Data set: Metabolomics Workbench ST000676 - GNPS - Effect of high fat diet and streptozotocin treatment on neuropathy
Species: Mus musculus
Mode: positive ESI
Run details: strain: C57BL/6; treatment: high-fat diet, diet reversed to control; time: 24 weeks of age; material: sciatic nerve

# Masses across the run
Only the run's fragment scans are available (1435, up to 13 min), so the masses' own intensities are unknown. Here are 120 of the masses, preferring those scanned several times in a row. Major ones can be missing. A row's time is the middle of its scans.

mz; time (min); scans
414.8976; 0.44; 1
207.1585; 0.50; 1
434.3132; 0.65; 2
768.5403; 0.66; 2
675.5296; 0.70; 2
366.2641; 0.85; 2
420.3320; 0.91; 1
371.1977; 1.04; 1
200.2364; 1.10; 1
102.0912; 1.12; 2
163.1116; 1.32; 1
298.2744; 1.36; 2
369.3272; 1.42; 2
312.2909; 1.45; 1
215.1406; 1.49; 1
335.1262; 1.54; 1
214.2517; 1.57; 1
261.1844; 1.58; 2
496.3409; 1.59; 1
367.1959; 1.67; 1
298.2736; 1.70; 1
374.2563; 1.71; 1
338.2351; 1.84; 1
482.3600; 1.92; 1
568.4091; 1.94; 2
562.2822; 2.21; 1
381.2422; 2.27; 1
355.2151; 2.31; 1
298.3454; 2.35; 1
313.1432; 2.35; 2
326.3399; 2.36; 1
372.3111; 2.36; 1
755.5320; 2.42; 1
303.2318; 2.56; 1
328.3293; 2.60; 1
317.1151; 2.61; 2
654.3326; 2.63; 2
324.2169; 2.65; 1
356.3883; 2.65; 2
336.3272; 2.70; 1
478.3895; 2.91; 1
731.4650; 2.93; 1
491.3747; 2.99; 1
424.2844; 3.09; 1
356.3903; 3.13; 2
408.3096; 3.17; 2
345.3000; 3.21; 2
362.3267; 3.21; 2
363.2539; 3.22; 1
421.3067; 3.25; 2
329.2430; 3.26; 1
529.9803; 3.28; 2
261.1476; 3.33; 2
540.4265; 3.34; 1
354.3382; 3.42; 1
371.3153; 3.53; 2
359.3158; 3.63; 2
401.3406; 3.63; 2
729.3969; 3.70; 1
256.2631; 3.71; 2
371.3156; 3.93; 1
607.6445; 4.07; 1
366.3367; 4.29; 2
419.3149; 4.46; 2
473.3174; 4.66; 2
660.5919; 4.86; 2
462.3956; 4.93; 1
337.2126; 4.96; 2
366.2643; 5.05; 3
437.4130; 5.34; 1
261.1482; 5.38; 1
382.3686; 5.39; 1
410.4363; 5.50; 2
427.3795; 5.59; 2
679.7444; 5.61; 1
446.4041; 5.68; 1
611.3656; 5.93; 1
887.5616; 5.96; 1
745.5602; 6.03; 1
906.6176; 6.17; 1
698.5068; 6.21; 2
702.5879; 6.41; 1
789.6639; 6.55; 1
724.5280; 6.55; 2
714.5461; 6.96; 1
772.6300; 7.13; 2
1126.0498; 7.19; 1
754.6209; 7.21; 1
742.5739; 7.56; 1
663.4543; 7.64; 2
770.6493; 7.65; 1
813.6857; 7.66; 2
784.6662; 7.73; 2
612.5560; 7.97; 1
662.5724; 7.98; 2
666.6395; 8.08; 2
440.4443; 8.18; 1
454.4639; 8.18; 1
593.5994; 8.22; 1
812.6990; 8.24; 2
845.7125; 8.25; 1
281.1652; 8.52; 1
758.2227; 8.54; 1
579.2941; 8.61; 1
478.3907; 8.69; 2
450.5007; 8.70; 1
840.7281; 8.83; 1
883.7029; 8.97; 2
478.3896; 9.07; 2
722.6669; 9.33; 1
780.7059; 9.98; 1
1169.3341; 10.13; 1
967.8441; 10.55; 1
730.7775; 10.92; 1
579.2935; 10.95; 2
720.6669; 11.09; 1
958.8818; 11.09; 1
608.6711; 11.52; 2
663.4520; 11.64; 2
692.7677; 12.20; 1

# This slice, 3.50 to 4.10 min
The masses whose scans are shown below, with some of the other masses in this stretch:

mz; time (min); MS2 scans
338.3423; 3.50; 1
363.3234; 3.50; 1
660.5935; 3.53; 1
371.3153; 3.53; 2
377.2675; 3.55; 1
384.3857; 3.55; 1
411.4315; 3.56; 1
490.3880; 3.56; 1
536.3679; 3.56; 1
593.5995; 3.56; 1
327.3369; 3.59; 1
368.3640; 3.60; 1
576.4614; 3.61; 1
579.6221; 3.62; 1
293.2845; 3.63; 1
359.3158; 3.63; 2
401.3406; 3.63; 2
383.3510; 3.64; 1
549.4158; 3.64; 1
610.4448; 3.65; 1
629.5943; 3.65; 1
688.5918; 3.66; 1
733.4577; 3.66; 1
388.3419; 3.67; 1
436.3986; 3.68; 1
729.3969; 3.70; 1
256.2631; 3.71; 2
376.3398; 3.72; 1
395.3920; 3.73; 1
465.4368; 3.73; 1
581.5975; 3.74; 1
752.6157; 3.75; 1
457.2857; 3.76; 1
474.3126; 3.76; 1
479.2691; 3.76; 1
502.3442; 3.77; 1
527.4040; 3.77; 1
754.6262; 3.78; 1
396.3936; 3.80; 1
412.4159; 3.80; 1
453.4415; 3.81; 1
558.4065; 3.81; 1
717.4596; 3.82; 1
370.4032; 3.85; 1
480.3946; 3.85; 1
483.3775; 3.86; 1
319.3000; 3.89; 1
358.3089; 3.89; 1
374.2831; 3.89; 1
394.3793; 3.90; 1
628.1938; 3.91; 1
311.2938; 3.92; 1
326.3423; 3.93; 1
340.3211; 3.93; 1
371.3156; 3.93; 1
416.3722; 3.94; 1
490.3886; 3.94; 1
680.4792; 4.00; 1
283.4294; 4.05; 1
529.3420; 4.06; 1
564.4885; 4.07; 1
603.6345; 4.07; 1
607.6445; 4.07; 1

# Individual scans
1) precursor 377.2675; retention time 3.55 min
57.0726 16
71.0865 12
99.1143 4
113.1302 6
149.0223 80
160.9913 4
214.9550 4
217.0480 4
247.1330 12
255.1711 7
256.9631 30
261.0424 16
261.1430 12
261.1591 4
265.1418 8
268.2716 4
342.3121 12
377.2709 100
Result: Ion C23H37O4+, likely [M+H]+ of C23H36O4; structure open. Class: Benzene and substituted derivatives.
Peak formulas, by exact mass:
- 71.0865: C5H11+
- 149.0223: C8H5O3+
- 247.1330: C15H19O3+
- 265.1418: C15H21O4+
- 377.2709: C23H37O4+ (precursor)
Structure candidates for C23H36O4 [M+H]+, most likely first:
- 0.11 CCCCCCCCOC(=O)c1ccccc1C(=O)OC(C(C)C)C(C)C
- 0.07 CC(C)CCCCCOC(=O)c1ccccc1C(=O)OCCCCC(C)C (in silico)
- 0.04 1-O-heptyl 2-O-octyl benzene-1,2-dicarboxylate, CCCCCCCCOC(=O)c1ccccc1C(=O)OCCCCCCC (in silico)
- 0.03 2-O-(2-ethylhexyl) 1-O-heptyl benzene-1,2-dicarboxylate, CCCCCCCOC(=O)c1ccccc1C(=O)OCC(CC)CCCC
- 0.75 none of these

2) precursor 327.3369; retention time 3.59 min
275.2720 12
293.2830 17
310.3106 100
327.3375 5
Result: Ion C20H43N2O+, likely [M+H]+ of C20H42N2O; structure open.
Peak formulas, by exact mass:
- 310.3106: C20H40NO+ (NH3 lost)
- 327.3375: C20H43N2O+ (precursor)

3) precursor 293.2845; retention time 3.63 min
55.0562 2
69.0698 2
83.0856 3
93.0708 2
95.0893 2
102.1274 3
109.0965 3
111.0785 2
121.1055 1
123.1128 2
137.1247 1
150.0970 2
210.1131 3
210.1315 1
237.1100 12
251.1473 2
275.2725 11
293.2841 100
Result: Best ion formula, uncertain: C20H37O+.

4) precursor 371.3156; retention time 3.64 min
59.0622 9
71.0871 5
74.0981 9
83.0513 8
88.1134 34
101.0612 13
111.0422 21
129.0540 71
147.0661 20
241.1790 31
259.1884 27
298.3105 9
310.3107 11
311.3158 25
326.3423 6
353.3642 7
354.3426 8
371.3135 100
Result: Ion formula C22H43O4+; adduct and structure open. This scan alone may not settle the call.

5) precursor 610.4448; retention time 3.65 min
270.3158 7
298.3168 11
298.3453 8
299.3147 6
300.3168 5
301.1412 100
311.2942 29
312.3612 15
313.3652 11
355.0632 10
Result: A weak lead: PA 28:0, C31H61O8P, [M+NH4]+.
Peak formulas, by exact mass:
- 270.3158: C18H40N+
- 298.3453: C20H44N+
- 311.2942: C20H39O2+
- 312.3612: C21H46N+

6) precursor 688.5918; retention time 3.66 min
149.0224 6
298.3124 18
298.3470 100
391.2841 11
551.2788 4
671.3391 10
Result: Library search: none. Formula candidates: C43H78NO5+ 0.12.

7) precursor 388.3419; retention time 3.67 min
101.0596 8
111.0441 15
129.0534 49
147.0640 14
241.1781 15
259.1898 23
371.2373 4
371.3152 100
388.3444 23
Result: [M+NH4]+ of C22H42O4, probably Di(2-ethylhexyl) adipate, CCCCC(CC)COC(=O)CCCCC(=O)OCC(CC)CCCC. Class: Fatty Acyls.
Peak formulas, by exact mass:
- 101.0596: C5H9O2+
- 111.0441: C6H7O2+
- 129.0534: C6H9O3+
- 147.0640: C6H11O4+
- 259.1898: C14H27O4+
- 371.3152: C22H43O4+ (NH3 lost)
- 388.3444: C22H46NO4+ (precursor)
Structure candidates for C22H42O4 [M+NH4]+, most likely first:
- 0.85 Di(2-ethylhexyl) adipate, CCCCC(CC)COC(=O)CCCCC(=O)OCC(CC)CCCC
- 0.07 Dioctyl adipate, CCCCCCCCOC(=O)CCCCC(=O)OCCCCCCCC
- 0.08 none of these

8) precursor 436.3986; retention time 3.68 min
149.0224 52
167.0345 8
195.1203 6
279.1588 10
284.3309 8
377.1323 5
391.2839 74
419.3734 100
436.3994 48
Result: Ion C24H54NO5+, likely [M+NH4]+ of C24H50O5; structure open.

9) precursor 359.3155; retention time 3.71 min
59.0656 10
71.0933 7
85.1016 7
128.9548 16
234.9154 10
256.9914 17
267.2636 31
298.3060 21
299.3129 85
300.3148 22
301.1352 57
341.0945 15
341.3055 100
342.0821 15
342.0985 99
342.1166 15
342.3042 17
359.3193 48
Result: A weak lead: MG 18:0, C21H42O4, [M+H]+.

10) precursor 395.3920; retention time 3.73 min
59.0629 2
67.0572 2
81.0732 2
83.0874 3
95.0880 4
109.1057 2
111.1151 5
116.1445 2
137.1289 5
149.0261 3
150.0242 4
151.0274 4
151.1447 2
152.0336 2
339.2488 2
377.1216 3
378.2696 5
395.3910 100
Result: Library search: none. Formula: undetermined.

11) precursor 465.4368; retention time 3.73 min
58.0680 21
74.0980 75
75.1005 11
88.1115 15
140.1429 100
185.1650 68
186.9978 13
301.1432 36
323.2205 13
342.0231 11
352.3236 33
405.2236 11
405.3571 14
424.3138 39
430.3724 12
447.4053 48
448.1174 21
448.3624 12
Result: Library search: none. Formula: undetermined. Fragments with one fitting formula: 140.1429 C9H18N+, 88.1115 C5H14N+.

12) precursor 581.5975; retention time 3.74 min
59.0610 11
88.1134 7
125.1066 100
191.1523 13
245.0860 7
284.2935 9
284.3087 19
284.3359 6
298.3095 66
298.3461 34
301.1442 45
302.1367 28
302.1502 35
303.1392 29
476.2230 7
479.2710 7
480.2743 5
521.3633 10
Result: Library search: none. Formula candidates: C37H77N2O2+ 0.38. Fragments with one fitting formula: 125.1066 C7H13N2+, 59.0610 C2H7N2+.

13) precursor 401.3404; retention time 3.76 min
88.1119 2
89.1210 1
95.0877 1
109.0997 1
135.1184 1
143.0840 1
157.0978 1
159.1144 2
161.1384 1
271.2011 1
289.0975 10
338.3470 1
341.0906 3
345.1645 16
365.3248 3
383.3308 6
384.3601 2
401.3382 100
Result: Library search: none. Formula: undetermined. Fragments with one fitting formula: 161.1384 C6H17N4O+, 88.1119 C5H14N+.

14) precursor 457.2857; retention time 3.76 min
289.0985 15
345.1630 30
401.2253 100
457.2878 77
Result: Ion C28H42O3P+, likely [M+H]+ of C28H41O3P; structure open.
Peak formulas, by exact mass:
- 289.0985: C16H18O3P+
- 345.1630: C20H26O3P+
- 401.2253: C24H34O3P+ (C4H8 lost)
- 457.2878: C28H42O3P+ (precursor)
Structure candidates for C28H41O3P [M+H]+, most likely first:
- 0.27 CC(C)(C)c1cc(C(C)(C)C)c2op(O)oc3c(C(C)(C)C)cc(C(C)(C)C)cc3c2c1
- 0.73 none of these

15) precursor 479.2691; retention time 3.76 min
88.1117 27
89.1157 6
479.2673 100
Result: Elutes with scan 14, and together they fit one molecule, C28H41O3P, as [M+H]+ there and [M+Na]+ here. That would make the ion C28H41NaO3P+.

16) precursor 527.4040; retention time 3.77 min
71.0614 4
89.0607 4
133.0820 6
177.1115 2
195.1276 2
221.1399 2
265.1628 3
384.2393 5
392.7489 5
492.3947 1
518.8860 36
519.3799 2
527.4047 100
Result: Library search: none. Formula: undetermined. Fragments with one fitting formula: 89.0607 C4H9O2+, 71.0614 C3H7N2+.

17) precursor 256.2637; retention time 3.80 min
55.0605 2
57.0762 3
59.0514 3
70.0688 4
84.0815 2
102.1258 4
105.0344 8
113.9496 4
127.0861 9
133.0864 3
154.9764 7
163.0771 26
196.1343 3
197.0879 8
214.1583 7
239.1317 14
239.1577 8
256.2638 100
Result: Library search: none. Formula: undetermined. Fragments with one fitting formula: 84.0815 C5H10N+.

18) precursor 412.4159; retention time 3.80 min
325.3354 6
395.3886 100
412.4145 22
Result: Ion C26H54NO2+, likely [M+NH4]+ of C26H50O2; structure open. Class: Fatty Acyls.
Peak formulas, by exact mass:
- 395.3886: C26H51O2+ (NH3 lost)
- 412.4145: C26H54NO2+ (precursor)

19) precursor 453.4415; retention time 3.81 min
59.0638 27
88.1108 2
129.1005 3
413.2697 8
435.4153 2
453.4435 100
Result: Ion formula C28H57N2O2+; adduct and structure open. This ion alone may not settle the call.

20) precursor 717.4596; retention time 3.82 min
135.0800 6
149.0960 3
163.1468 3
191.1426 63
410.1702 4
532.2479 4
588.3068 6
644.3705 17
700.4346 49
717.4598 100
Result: [M+NH4]+ of C42H57N3O6; best candidate, uncertain: Antioxidant TH-1790, Cc1cc(C(C)(C)C)c(O)c(C)c1Cn1c(=O)n(Cc2c(C)cc(C(C)(C)C)c(O)c2C)c(=O)n(Cc2c(C)cc(C(C)(C)C)c(O)c2C)c1=O. Class: Benzene and substituted derivatives.
Peak formulas, by exact mass:
- 135.0800: C9H11O+
- 149.0960: C10H13O+
- 163.1468: C12H19+
- 191.1426: C13H19O+
- 410.1702: C22H24N3O5+
- 588.3068: C34H42N3O6+
- 644.3705: C38H50N3O6+ (C4H11N lost)
- 700.4346: C42H58N3O6+ (NH3 lost)
- 717.4598: C42H61N4O6+ (precursor)
Structure candidates for C42H57N3O6 [M+NH4]+, most likely first:
- 0.65 Antioxidant TH-1790, Cc1cc(C(C)(C)C)c(O)c(C)c1Cn1c(=O)n(Cc2c(C)cc(C(C)(C)C)c(O)c2C)c(=O)n(Cc2c(C)cc(C(C)(C)C)c(O)c2C)c1=O
- 0.35 none of these

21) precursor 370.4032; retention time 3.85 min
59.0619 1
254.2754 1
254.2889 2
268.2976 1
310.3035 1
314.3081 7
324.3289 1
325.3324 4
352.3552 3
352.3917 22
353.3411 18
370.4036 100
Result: Ion C24H52NO+, likely [M+H]+ of C24H51NO; structure open.

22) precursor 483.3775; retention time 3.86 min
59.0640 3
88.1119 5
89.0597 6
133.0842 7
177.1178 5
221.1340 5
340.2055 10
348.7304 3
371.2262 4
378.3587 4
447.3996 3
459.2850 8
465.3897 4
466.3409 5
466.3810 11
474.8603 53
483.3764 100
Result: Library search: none. Formula: undetermined. Fragments with one fitting formula: 89.0597 C4H9O2+, 88.1119 C5H14N+.

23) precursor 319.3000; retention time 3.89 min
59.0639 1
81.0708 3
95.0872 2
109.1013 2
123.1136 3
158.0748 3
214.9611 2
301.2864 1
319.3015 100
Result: Best ion formula, uncertain: C22H39O+.

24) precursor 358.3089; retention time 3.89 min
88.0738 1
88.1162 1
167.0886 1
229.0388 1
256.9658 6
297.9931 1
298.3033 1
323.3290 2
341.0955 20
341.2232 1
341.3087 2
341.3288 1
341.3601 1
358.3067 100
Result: Ion formula C22H41NNaO+; adduct and structure open. This ion alone may not settle the call.

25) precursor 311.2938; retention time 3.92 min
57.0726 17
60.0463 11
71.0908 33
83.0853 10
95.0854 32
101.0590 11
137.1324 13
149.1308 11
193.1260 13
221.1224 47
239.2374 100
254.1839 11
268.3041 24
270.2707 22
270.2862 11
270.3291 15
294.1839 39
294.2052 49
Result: Ion formula C20H39O2+; adduct and structure open. This scan alone may not settle the call.

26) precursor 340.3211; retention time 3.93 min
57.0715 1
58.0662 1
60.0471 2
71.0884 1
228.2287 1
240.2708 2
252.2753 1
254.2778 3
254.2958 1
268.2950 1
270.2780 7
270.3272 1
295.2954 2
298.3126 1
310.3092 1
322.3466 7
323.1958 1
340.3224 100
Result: Best ion formula, uncertain: C21H42NO2+.

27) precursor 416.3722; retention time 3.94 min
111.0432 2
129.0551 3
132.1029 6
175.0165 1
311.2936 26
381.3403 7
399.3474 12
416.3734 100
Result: Best ion formula, uncertain: C24H50NO4+. Class: Fatty Acyls.
Peak formulas, by exact mass:
- 111.0432: C6H7O2+
- 129.0551: C6H9O3+
- 311.2936: C20H39O2+
- 399.3474: C24H47O4+ (NH3 lost)
- 416.3734: C24H50NO4+ (precursor)

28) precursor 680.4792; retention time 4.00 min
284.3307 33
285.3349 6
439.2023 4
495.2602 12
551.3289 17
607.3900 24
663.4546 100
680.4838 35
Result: Ion formula C42H67NO4P+; adduct and structure open. Class: Organic phosphoric acids and derivatives.
Peak formulas, by exact mass:
- 284.3307: C19H42N+
- 439.2023: C26H32O4P+
- 551.3289: C34H48O4P+
- 607.3900: C38H56O4P+ (C4H11N lost)
- 663.4546: C42H64O4P+ (NH3 lost)
- 680.4838: C42H67NO4P+ (precursor)

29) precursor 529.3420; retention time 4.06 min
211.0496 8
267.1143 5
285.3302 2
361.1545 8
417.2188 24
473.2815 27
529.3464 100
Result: Best ion formula, uncertain: C32H50O4P+.
Peak formulas, by exact mass:
- 267.1143: C14H20O3P+
- 361.1545: C20H26O4P+
- 417.2188: C24H34O4P+
- 473.2815: C28H42O4P+ (C4H8 lost)
- 529.3464: C32H50O4P+ (precursor)

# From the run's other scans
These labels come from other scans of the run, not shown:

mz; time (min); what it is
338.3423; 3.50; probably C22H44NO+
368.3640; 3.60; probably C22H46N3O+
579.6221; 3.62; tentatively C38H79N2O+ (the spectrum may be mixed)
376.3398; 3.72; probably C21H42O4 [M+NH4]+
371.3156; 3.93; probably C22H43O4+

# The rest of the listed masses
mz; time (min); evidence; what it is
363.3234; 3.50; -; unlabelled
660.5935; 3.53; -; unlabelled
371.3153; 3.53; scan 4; probably C22H43O4+
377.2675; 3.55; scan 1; probably C23H36O4 [M+H]+
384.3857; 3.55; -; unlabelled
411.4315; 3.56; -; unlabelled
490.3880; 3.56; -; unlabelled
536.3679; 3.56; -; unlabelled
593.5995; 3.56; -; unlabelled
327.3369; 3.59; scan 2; probably C20H42N2O [M+H]+
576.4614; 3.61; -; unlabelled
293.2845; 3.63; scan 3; tentatively C20H37O+
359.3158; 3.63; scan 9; tentatively MG 18:0, C21H42O4 [M+H]+
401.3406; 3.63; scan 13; unlabelled
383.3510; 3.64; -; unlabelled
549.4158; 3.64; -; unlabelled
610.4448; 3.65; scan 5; tentatively PA 28:0, C31H61O8P [M+NH4]+
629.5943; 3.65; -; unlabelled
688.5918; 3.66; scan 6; unlabelled
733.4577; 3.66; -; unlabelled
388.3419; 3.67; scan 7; likely Di(2-ethylhexyl) adipate, C22H42O4 [M+NH4]+, usually a lab contaminant
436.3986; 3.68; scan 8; probably C24H50O5 [M+NH4]+
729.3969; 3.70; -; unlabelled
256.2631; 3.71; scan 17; unlabelled
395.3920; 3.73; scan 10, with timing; probably [M+H]+ of the molecule that gives 412.4159 (C26H50O2)
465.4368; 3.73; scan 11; unlabelled
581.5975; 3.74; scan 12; unlabelled
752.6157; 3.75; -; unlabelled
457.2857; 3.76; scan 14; probably C28H41O3P [M+H]+
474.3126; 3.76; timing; probably [M+NH4]+ of the molecule that gives 457.2857 (C28H41O3P)
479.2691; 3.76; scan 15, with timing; probably [M+Na]+ of the molecule that gives 457.2857 (C28H41O3P)
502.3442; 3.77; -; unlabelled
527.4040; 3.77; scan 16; unlabelled
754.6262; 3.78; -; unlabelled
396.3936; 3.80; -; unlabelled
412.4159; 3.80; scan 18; probably C26H50O2 [M+NH4]+
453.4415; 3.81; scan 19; probably C28H57N2O2+
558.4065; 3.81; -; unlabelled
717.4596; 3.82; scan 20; tentatively Antioxidant TH-1790, C42H57N3O6 [M+NH4]+, usually a lab contaminant
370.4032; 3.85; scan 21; probably C24H51NO [M+H]+
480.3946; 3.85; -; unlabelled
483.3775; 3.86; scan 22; unlabelled
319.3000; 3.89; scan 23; tentatively C22H39O+
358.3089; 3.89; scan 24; probably C22H41NNaO+
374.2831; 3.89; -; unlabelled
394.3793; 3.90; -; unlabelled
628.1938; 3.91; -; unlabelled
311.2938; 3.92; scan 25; probably C20H39O2+
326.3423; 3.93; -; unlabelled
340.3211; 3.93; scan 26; tentatively C21H42NO2+
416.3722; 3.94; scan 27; tentatively C24H50NO4+
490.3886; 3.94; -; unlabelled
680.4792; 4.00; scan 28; C42H67NO4P+
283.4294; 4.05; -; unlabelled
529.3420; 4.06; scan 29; tentatively C32H50O4P+
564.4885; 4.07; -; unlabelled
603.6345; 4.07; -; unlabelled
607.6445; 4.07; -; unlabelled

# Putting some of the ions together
- At 3.76 min, 3 masses probably come from one molecule, C28H41O3P: 457.2857 [M+H]+, 479.2691 [M+Na]+ and 474.3126 [M+NH4]+.
- At 3.80 min, 2 masses probably come from one molecule, C26H50O2: 412.4159 [M+NH4]+ and 395.3920 [M+H]+.